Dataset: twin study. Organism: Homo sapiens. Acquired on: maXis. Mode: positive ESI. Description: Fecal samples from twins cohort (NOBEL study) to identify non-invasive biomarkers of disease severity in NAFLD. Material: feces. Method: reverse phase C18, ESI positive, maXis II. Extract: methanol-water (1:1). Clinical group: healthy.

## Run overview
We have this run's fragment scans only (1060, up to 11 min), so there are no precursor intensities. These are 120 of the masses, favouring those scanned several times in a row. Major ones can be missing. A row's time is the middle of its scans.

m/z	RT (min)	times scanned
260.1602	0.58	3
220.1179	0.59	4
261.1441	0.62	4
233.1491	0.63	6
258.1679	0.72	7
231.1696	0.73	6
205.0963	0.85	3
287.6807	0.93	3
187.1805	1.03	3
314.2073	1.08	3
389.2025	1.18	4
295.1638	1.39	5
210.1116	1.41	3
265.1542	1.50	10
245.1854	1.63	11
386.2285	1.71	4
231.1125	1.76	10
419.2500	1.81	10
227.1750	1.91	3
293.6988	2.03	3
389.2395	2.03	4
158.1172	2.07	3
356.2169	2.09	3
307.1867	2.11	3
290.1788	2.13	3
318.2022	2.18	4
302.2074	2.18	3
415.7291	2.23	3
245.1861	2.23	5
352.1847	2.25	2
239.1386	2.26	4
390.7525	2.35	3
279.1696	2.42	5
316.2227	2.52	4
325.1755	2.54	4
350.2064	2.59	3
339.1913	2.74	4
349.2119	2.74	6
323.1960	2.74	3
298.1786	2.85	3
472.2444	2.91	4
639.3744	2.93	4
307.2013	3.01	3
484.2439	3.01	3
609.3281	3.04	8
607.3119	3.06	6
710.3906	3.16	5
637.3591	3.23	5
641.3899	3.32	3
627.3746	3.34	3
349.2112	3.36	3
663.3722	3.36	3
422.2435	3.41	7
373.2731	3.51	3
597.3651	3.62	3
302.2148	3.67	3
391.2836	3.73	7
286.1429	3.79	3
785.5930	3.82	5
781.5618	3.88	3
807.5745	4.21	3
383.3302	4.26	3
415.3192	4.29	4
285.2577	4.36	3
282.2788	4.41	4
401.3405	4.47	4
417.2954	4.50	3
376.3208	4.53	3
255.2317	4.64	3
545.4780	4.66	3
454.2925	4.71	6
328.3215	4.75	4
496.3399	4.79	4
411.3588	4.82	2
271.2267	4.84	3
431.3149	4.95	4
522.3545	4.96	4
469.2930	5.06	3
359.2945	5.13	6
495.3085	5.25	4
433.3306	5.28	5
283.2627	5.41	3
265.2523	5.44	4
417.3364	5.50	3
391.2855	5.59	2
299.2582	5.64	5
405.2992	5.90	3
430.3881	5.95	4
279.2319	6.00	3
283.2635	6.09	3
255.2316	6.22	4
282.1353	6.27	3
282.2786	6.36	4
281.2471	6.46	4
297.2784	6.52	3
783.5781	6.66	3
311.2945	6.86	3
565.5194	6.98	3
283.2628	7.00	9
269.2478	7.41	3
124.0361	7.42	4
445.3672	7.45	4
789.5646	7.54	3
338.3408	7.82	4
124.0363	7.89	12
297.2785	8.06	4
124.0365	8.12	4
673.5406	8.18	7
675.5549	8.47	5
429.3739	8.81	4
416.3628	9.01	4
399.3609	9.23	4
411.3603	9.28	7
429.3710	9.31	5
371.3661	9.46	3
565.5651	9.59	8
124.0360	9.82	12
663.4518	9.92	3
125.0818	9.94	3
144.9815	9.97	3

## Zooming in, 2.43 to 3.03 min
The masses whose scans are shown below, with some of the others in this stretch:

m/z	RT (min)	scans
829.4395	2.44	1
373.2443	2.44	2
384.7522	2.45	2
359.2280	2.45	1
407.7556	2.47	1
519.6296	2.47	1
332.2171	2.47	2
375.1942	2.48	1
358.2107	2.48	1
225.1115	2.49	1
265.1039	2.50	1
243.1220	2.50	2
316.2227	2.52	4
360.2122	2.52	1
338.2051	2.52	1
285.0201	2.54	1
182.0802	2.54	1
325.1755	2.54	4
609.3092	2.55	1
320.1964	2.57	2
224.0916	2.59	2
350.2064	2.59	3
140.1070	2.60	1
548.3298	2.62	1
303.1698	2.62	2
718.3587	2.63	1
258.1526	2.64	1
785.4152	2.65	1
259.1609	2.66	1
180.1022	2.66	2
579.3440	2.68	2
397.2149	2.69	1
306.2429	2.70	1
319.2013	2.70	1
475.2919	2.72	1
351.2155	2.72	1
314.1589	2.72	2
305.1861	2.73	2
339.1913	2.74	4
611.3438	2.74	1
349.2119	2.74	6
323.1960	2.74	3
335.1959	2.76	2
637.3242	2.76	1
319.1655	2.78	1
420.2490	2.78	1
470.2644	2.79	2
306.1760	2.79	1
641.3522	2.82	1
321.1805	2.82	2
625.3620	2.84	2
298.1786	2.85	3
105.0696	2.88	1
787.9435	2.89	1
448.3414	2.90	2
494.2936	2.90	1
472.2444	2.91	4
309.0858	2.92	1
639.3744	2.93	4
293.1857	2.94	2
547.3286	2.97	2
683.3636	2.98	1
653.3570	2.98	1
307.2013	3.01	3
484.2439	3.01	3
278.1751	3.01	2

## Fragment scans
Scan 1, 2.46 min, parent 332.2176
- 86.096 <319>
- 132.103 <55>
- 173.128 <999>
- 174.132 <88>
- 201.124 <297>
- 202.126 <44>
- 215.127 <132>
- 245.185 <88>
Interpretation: Likely formula C15H29N3O5 ([M+H]+, ion C15H30N3O5+). Class: Carboxylic acids and derivatives.
Structure candidates for C15H29N3O5 [M+H]+, most likely first: Ser-Leu-Leu, CC(C)CC(NC(=O)C(CC(C)C)NC(=O)C(N)CO)C(=O)O: 23%; Ser-Leu-Ile, CCC(C)C(NC(=O)C(CC(C)C)NC(=O)C(N)CO)C(=O)O: 9%; Ser-Ile-Leu, CCC(C)C(NC(=O)C(N)CO)C(=O)NC(CC(C)C)C(=O)O: 7%; Ser-Ile-Ile, CCC(C)C(NC(=O)C(NC(=O)C(N)CO)C(C)CC)C(=O)O: 5%; none of these: 56%
Peaks: 86.096 C5H12N+; 173.128 C8H17N2O2+ (C7H13NO3 lost); 201.124 C9H17N2O3+ (C6H13NO2 lost); 215.127 C11H19O4+ (C4H11N3O lost); 245.185 C12H25N2O3+ (C3H5NO2 lost)

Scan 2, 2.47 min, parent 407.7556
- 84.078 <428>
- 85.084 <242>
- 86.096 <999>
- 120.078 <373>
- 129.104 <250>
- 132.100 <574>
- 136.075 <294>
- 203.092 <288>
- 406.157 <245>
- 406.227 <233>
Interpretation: By mass alone: 136.075 C8H10NO+, 86.096 C5H12N+. Commonly read as 136.075 (tyrosine immonium), 86.096 (leucine or isoleucine immonium), though other structures fit.

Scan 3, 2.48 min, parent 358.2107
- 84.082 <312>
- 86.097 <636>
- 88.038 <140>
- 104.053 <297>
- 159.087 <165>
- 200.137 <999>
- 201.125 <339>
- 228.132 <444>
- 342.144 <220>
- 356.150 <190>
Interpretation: By mass alone: 86.097 C5H12N+. Commonly read as 86.097 (leucine or isoleucine immonium), though other structures fit.

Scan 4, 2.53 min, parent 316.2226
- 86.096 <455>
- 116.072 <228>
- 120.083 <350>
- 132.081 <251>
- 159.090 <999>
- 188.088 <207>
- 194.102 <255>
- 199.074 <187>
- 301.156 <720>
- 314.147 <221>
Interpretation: Ion formula probably C15H30N3O4+. A better scan would help confirm this. Some main peaks are unassigned, so the spectrum may be mixed.

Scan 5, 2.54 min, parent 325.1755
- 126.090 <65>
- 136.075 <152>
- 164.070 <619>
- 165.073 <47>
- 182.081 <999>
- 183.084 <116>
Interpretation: Likely formula C16H24N2O5 ([M+H]+, ion C16H25N2O5+). A better scan would help confirm this.
Peaks: 126.090 C7H12NO+ (C9H13NO4 lost); 136.075 C8H10NO+ (C8H15NO4 lost); 164.070 C9H10NO2+ (C7H15NO3 lost); 182.081 C9H12NO3+ (C7H13NO2 lost)

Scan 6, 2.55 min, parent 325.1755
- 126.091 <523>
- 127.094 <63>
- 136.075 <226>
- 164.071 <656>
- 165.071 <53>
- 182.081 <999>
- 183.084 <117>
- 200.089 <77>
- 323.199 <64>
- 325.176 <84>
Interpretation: Likely formula C16H24N2O5 ([M+H]+, ion C16H25N2O5+). A better scan would help confirm this.
Peaks: 126.091 C7H12NO+ (C9H13NO4 lost); 136.075 C8H10NO+ (C8H15NO4 lost); 182.081 C9H12NO3+ (C7H13NO2 lost); 325.176 C16H25N2O5+ (precursor)

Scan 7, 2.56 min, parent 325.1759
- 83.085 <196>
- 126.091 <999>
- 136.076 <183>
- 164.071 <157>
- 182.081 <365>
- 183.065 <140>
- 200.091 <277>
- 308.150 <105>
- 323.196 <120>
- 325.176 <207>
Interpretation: Ion formula probably C16H25N2O5+.
Peaks: 83.085 C6H11+; 126.091 C7H12NO+ (C9H13NO4 lost); 136.076 C8H10NO+ (C8H15NO4 lost); 164.071 C9H10NO2+ (C7H15NO3 lost); 182.081 C9H12NO3+ (C7H13NO2 lost); 183.065 C9H11O4+ (C7H14N2O lost); 200.091 C9H14NO4+ (C7H11NO lost); 325.176 C16H25N2O5+ (precursor)

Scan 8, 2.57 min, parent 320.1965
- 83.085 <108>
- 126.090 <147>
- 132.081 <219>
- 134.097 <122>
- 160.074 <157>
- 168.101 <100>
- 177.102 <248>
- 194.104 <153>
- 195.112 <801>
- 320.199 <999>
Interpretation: Ranked ion formulas (unconfirmed): C17H26N3O3+ 0.87. The first would be C17H25N3O3 as [M+H]+. Under C17H26N3O3+: fragment formulas: 195.112 C10H15N2O2+, 177.102 C10H13N2O+, 168.101 C9H14NO2+, 160.074 C10H10NO+, 132.081 C9H10N+, 126.090 C7H12NO+, 83.085 C6H11+.

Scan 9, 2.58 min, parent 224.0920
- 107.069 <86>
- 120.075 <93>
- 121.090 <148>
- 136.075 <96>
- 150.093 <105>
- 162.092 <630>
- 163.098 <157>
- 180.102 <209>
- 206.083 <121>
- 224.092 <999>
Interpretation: Likely formula C11H13NO4 ([M+H]+, ion C11H14NO4+). A better scan would help confirm this.
Structure candidates for C11H13NO4 [M+H]+, most likely first: methyl 2-(phenylmethoxycarbonylamino)acetate, COC(=O)CNC(=O)OCc1ccccc1: 35%; none of these: 65%
Peaks: 136.075 C8H10NO+ (C3H4O3 lost); 162.092 C10H12NO+ (CH2O3 lost); 163.098 C10H13NO+•; 180.102 C10H14NO2+ (CO2 lost); 224.092 C11H14NO4+ (precursor)

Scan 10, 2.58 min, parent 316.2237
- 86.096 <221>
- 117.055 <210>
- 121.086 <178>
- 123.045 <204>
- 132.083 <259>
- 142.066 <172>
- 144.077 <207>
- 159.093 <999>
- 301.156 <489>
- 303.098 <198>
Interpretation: Ion formula probably C15H30N3O4+. A better scan would help confirm this.

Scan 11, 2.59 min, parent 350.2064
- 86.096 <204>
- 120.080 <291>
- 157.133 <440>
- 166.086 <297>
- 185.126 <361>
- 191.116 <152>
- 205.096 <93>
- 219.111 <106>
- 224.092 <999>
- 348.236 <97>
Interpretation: Ion formula probably C18H28N3O4+.
Structure candidates for C18H27N3O4 [M+H]+, most likely first: Ala-Leu-Phe, CC(C)CC(NC(=O)C(C)N)C(=O)NC(Cc1ccccc1)C(=O)O: 14%; Ile-Ala-Phe, CCC(C)C(N)C(=O)NC(C)C(=O)NC(Cc1ccccc1)C(=O)O: 9%; Leu-Ala-Phe, CC(C)CC(N)C(=O)NC(C)C(=O)NC(Cc1ccccc1)C(=O)O: 6%; Ala-Ile-Phe, CCC(C)C(NC(=O)C(C)N)C(=O)NC(Cc1ccccc1)C(=O)O: 5%; Ala-Phe-Leu, CC(C)CC(NC(=O)C(Cc1ccccc1)NC(=O)C(C)N)C(=O)O: 3%; none of these: 63%
Peaks: 86.096 C5H12N+; 120.080 C8H10N+; 157.133 C8H17N2O+ (C10H11NO3 lost); 166.086 C9H12NO2+ (C9H16N2O2 lost); 205.096 C11H13N2O2+ (C7H15NO2 lost); 219.111 C12H15N2O2+ (C6H13NO2 lost); 224.092 C11H14NO4+ (C7H14N2 lost)

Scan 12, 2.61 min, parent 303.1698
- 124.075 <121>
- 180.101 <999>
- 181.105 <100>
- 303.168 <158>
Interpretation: Ion formula probably C17H23N2O3+.
Peaks: 124.075 C7H10NO+ (C10H13NO2 lost); 180.101 C10H14NO2+ (C7H9NO lost); 303.168 C17H23N2O3+ (precursor)

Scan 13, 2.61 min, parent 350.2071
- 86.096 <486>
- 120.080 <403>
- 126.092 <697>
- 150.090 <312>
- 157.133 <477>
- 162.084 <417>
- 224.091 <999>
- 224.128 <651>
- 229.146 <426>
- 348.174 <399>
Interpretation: Likely formula C18H27N3O4 ([M+H]+, ion C18H28N3O4+). A better scan would help confirm this.
Structure candidates for C18H27N3O4 [M+H]+, most likely first: Leu-Ala-Phe, CC(C)CC(N)C(=O)NC(C)C(=O)NC(Cc1ccccc1)C(=O)O: 9%; Ala-Leu-Phe, CC(C)CC(NC(=O)C(C)N)C(=O)NC(Cc1ccccc1)C(=O)O: 8%; Ala-Ile-Phe, CCC(C)C(NC(=O)C(C)N)C(=O)NC(Cc1ccccc1)C(=O)O: 6%; Ile-Ala-Phe, CCC(C)C(N)C(=O)NC(C)C(=O)NC(Cc1ccccc1)C(=O)O: 4%; none of these: 73%
Peaks: 86.096 C5H12N+; 120.080 C8H10N+; 126.092 C7H12NO+; 150.090 C9H12NO+; 157.133 C8H17N2O+ (C10H11NO3 lost); 224.091 C11H14NO4+ (C7H14N2 lost); 224.128 C12H18NO3+ (C6H10N2O lost); 229.146 C15H19NO+•

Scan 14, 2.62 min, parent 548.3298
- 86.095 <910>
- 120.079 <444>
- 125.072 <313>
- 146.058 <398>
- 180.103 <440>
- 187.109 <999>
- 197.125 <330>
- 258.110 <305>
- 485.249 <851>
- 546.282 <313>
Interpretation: By mass alone: 86.095 C5H12N+. Commonly read as 86.095 (leucine or isoleucine immonium), though other structures fit.

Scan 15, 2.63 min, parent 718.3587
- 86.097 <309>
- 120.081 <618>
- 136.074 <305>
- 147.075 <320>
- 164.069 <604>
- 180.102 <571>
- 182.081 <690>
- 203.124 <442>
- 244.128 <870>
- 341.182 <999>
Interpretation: By mass alone: 147.075 C5H11N2O3+, 120.081 C8H10N+, 86.097 C5H12N+. Commonly read as 120.081 (phenylalanine immonium), 86.097 (leucine or isoleucine immonium), though other structures fit.

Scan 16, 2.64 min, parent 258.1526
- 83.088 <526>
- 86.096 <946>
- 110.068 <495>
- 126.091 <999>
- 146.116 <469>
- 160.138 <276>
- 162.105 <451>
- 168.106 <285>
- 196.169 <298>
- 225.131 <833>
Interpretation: By mass alone: 126.091 C7H12NO+, 86.096 C5H12N+. Commonly read as 86.096 (leucine or isoleucine immonium), though other structures fit. Ranked ion formulas (unconfirmed): C13H24NO2S+ 0.08.

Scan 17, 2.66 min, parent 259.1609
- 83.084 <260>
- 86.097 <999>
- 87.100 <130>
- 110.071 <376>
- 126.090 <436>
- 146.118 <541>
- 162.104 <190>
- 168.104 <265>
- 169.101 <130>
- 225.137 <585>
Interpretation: By mass alone: 86.097 C5H12N+. Commonly read as 86.097 (leucine or isoleucine immonium), though other structures fit.

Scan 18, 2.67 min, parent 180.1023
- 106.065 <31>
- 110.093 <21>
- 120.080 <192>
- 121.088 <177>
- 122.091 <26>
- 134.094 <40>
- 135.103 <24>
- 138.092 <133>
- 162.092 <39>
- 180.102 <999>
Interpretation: Composition C10H14NO2+; not identified further. A better scan would help confirm this.
Peaks: 106.065 C7H8N+ (C3H6O2 lost); 120.080 C8H10N+ (C2H4O2 lost); 121.088 C8H11N+•; 138.092 C8H12NO+ (C2H2O lost); 180.102 C10H14NO2+ (precursor)

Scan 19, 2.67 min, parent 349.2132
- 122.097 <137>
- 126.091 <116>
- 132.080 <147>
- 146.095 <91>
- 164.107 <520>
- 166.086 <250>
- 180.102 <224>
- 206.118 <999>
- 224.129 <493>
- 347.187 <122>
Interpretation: Ion formula probably C19H29N2O4+. A better scan would help confirm this.
Peaks: 126.091 C7H12NO+; 132.080 C9H10N+; 164.107 C10H14NO+ (C9H15NO3 lost); 166.086 C9H12NO2+ (C10H17NO2 lost); 180.102 C10H14NO2+ (C9H15NO2 lost); 224.129 C12H18NO3+ (C7H11NO lost)

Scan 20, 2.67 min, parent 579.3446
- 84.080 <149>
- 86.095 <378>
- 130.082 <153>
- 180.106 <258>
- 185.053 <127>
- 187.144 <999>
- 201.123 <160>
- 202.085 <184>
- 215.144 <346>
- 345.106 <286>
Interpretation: By mass alone: 86.095 C5H12N+, 84.080 C5H10N+. Commonly read as 86.095 (leucine or isoleucine immonium), though other structures fit.

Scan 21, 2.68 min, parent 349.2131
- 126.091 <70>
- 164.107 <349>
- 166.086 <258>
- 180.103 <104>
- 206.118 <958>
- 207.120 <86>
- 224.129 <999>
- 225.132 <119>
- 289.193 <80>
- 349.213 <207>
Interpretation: Ion formula probably C19H29N2O4+. A better scan would help confirm this.
Peaks: 126.091 C7H12NO+; 164.107 C10H14NO+ (C9H15NO3 lost); 166.086 C9H12NO2+ (C10H17NO2 lost); 206.118 C12H16NO2+ (C7H13NO2 lost); 349.213 C19H29N2O4+ (precursor)

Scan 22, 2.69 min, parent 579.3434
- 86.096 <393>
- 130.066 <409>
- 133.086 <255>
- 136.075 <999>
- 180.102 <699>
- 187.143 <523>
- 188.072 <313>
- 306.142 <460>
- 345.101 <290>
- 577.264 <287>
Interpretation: By mass alone: 133.086 C6H13O3+, 86.096 C5H12N+. Commonly read as 133.086 (polyethylene glycol unit), 86.096 (leucine or isoleucine immonium), though other structures fit.

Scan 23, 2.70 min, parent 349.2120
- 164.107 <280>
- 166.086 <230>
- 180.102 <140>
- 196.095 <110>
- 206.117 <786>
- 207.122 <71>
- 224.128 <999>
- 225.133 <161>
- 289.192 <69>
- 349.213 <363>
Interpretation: Ion formula probably C19H29N2O4+. A better scan would help confirm this.
Peaks: 164.107 C10H14NO+ (C9H15NO3 lost); 166.086 C9H12NO2+ (C10H17NO2 lost); 180.102 C10H14NO2+ (C9H15NO2 lost); 196.095 C10H14NO3+ (C9H15NO lost); 206.117 C12H16NO2+ (C7H13NO2 lost); 224.128 C12H18NO3+ (C7H11NO lost); 289.192 C17H25N2O2+ (C2H4O2 lost); 349.213 C19H29N2O4+ (precursor)

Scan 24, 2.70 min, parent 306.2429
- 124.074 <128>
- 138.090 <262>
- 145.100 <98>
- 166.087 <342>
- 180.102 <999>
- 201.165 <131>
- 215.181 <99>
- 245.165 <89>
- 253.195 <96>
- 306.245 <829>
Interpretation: By mass alone: 145.100 C11H13+.

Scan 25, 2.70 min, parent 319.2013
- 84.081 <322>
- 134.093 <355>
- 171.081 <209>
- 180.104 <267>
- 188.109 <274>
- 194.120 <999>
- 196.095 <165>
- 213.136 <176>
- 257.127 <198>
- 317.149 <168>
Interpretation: Ion formula probably C18H27N2O3+.

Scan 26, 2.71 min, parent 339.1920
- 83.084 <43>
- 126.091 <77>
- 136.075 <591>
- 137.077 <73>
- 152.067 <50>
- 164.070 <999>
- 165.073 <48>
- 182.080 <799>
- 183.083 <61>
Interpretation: By mass alone: 126.091 C7H12NO+. Ranked ion formulas (unconfirmed): C17H27N2O5+ 0.37.

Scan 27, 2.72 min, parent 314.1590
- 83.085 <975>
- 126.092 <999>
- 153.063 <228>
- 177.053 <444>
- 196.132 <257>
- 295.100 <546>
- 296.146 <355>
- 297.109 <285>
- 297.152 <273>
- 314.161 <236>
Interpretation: By mass alone: 83.085 C6H11+.

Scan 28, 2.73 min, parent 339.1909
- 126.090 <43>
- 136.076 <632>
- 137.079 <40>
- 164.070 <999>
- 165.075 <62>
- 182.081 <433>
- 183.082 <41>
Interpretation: Ion formula probably C17H27N2O5+. This ion alone may not settle the call.
Peaks: 126.090 C7H12NO+; 136.076 C8H10NO+; 164.070 C9H10NO2+ (C8H17NO3 lost); 182.081 C9H12NO3+ (C8H15NO2 lost)

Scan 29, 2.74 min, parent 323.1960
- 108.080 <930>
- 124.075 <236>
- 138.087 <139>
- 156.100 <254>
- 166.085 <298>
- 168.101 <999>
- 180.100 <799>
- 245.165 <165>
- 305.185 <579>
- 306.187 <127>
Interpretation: Ion formula probably C17H27N2O4+.
Peaks: 108.080 C7H10N+; 124.075 C7H10NO+ (C10H17NO3 lost); 156.100 C8H14NO2+ (C9H13NO2 lost); 166.085 C9H12NO2+ (C8H15NO2 lost); 168.101 C9H14NO2+ (C8H13NO2 lost); 180.100 C10H14NO2+ (C7H13NO2 lost); 245.165 C15H21N2O+ (C2H6O3 lost); 305.185 C17H25N2O3+ (H2O lost)

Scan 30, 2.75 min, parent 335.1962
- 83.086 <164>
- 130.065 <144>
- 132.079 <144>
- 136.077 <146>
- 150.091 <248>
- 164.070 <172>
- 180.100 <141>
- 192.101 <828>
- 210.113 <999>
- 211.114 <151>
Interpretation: Likely formula C18H26N2O4 ([M+H]+, ion C18H27N2O4+).
Peaks: 83.086 C6H11+; 130.065 C9H8N+; 150.091 C9H12NO+ (C9H15NO3 lost); 164.070 C9H10NO2+ (C9H17NO2 lost); 180.100 C10H14NO2+ (C8H13NO2 lost); 192.101 C11H14NO2+ (C7H13NO2 lost); 210.113 C11H16NO3+ (C7H11NO lost)

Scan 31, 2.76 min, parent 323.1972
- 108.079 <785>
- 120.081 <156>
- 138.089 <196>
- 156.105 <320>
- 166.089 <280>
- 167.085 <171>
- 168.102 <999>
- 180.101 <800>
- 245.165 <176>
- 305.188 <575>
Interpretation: Ion formula probably C17H27N2O4+. This ion alone may not settle the call.
Peaks: 108.079 C7H10N+; 120.081 C8H10N+; 167.085 C13H11+; 168.102 C9H14NO2+ (C8H13NO2 lost); 180.101 C10H14NO2+ (C7H13NO2 lost)

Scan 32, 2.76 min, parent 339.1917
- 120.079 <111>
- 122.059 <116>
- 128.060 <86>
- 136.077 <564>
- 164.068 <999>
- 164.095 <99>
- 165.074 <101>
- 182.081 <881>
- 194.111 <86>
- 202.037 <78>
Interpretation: Unassigned.

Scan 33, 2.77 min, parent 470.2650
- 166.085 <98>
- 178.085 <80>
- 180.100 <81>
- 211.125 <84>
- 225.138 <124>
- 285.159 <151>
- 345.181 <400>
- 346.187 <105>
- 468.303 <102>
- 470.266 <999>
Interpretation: No confident match or formula.

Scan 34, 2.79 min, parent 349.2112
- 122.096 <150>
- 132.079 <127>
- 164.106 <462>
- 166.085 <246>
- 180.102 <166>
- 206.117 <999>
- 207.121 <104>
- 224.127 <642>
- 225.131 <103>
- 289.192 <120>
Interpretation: Likely formula C19H28N2O4 ([M+H]+, ion C19H29N2O4+). A better scan would help confirm this.
Peaks: 122.096 C8H12N+; 164.106 C10H14NO+ (C9H15NO3 lost); 166.085 C9H12NO2+ (C10H17NO2 lost); 180.102 C10H14NO2+ (C9H15NO2 lost); 206.117 C12H16NO2+ (C7H13NO2 lost); 224.127 C12H18NO3+ (C7H11NO lost)

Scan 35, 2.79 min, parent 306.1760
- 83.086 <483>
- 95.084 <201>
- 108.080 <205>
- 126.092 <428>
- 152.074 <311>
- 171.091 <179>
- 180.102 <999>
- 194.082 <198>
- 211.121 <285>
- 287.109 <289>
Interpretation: By mass alone: 108.080 C7H10N+, 83.086 C6H11+.

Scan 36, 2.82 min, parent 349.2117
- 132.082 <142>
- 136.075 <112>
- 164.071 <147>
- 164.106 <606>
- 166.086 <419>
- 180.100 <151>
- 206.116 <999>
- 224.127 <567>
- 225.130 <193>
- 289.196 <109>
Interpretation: Likely formula C19H28N2O4 ([M+H]+, ion C19H29N2O4+).
Peaks: 136.075 C8H10NO+; 164.071 C9H10NO2+ (C10H19NO2 lost); 164.106 C10H14NO+ (C9H15NO3 lost); 166.086 C9H12NO2+ (C10H17NO2 lost); 206.116 C12H16NO2+ (C7H13NO2 lost); 224.127 C12H18NO3+ (C7H11NO lost)

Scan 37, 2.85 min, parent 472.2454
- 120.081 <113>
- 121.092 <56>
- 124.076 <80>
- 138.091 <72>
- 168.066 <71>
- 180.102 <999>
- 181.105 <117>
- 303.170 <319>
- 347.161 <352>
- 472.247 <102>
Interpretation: By mass alone: 168.066 C8H10NO3+, 138.091 C8H12NO+, 120.081 C8H10N+.

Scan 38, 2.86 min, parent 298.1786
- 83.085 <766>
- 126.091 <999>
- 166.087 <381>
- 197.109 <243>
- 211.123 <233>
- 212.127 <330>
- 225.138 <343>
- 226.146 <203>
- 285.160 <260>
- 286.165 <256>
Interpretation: Ion formula probably C19H24NO2+. A better scan would help confirm this. Some main peaks are unassigned, so the spectrum may be mixed.

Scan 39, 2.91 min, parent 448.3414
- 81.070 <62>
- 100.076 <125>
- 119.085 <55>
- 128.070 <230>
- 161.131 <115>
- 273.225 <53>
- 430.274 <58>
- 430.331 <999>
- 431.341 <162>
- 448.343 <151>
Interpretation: Composition C27H46NO4+; not identified further. Class: Steroids and steroid derivatives.
Peaks: 81.070 C6H9+; 119.085 C9H11+; 128.070 C6H10NO2+; 161.131 C12H17+; 430.331 C27H44NO3+ (H2O lost); 448.343 C27H46NO4+ (precursor)

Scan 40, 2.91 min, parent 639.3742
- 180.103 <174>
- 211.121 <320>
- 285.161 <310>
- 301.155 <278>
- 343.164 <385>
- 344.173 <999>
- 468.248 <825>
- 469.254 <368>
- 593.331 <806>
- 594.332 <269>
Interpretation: Likely formula C35H50N4O7 ([M+H]+, ion C35H51N4O7+). Class: Tetrapyrroles and derivatives.
Peaks: 211.121 C14H15N2+; 301.155 C17H21N2O3+; 343.164 C19H23N2O4+; 344.173 C22H22N3O+; 468.248 C26H34N3O5+ (C9H17NO2 lost); 593.331 C33H45N4O6+ (C2H6O lost)

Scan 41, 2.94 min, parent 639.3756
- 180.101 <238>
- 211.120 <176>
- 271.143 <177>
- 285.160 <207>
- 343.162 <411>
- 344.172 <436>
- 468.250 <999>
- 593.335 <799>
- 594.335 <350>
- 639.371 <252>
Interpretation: Likely formula C35H50N4O7 ([M+H]+, ion C35H51N4O7+). Class: Tetrapyrroles and derivatives. A better scan would help confirm this.
Peaks: 180.101 C10H14NO2+; 211.120 C11H17NO3+•; 271.143 C16H19N2O2+; 343.162 C19H23N2O4+; 344.172 C19H24N2O4+•; 468.250 C26H34N3O5+ (C9H17NO2 lost); 594.335 C33H46N4O6+•; 639.371 C35H51N4O7+ (precursor)

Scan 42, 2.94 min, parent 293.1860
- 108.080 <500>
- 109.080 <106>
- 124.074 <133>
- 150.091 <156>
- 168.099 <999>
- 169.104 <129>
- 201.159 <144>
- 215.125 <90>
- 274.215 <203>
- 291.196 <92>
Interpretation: Ion formula probably C16H25N2O3+. May be an in-source fragment.

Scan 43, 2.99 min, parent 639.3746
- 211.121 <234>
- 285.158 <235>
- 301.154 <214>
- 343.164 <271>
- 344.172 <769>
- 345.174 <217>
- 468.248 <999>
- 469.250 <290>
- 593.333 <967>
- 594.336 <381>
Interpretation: Likely formula C35H50N4O7 ([M+H]+, ion C35H51N4O7+). Class: Tetrapyrroles and derivatives.
Peaks: 211.121 C14H15N2+; 285.158 C17H21N2O2+; 301.154 C17H21N2O3+; 343.164 C19H23N2O4+; 344.172 C19H24N2O4+•; 468.248 C26H34N3O5+ (C9H17NO2 lost); 593.333 C33H45N4O6+ (C2H6O lost)

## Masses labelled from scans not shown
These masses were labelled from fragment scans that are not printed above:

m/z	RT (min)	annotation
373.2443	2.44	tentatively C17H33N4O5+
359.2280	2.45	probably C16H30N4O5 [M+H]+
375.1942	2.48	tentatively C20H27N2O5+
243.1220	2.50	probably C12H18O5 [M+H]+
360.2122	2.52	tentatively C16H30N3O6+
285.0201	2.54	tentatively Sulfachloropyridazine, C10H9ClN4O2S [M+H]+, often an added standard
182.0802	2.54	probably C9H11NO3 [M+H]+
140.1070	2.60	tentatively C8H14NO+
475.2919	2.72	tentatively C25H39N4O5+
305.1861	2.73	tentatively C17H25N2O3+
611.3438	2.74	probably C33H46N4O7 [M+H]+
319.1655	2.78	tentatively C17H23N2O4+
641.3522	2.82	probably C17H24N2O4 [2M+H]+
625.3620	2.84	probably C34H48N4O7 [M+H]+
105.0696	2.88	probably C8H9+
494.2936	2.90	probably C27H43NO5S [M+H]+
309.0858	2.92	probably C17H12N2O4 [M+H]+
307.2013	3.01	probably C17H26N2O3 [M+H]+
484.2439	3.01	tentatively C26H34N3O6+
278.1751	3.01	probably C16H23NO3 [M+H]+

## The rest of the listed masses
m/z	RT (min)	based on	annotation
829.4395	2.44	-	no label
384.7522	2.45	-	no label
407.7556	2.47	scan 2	no label
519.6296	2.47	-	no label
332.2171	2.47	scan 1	probably C15H29N3O5 [M+H]+
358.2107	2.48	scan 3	no label
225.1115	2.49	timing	probably [M+H-H2O]+ of the molecule that gives 243.1220 (C12H18O5)
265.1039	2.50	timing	probably [M+Na]+ of the molecule that gives 243.1220 (C12H18O5)
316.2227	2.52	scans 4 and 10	tentatively C15H30N3O4+ (the spectrum may be mixed)
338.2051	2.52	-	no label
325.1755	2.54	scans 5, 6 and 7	probably C16H24N2O5 [M+H]+
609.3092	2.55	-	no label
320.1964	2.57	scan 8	no label
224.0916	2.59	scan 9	probably C11H13NO4 [M+H]+
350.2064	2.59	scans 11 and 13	probably C18H27N3O4 [M+H]+
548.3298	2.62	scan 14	no label
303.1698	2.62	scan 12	tentatively C17H23N2O3+
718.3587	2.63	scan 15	no label
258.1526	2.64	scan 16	no label
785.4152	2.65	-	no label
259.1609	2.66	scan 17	no label
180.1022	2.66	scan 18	probably C10H14NO2+
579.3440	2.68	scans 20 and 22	no label
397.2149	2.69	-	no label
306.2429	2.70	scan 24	no label
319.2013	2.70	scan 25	tentatively C18H27N2O3+
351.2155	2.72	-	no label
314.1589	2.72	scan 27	no label
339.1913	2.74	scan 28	tentatively C17H27N2O5+
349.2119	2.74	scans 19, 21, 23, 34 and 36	probably C19H28N2O4 [M+H]+
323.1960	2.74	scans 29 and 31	tentatively C17H27N2O4+
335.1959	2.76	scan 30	probably C18H26N2O4 [M+H]+
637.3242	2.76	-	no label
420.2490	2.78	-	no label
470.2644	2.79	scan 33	no label
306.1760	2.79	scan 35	no label
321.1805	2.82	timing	probably [M+H]+ of the molecule that gives 641.3522 (C17H24N2O4)
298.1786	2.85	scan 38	tentatively C19H24NO2+ (the spectrum may be mixed)
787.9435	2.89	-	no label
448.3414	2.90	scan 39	C27H46NO4+
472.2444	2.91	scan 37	no label
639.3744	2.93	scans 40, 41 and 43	probably C35H50N4O7 [M+H]+
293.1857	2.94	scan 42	tentatively C16H25N2O3+
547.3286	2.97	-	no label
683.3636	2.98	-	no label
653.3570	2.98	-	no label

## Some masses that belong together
- At 2.50 min, 3 masses probably come from one molecule, C12H18O5: 243.1220 [M+H]+, 265.1039 [M+Na]+ and 225.1115 [M+H-H2O]+.
- At 2.82 min, 2 masses probably come from one molecule, C17H24N2O4: 641.3522 [2M+H]+ and 321.1805 [M+H]+.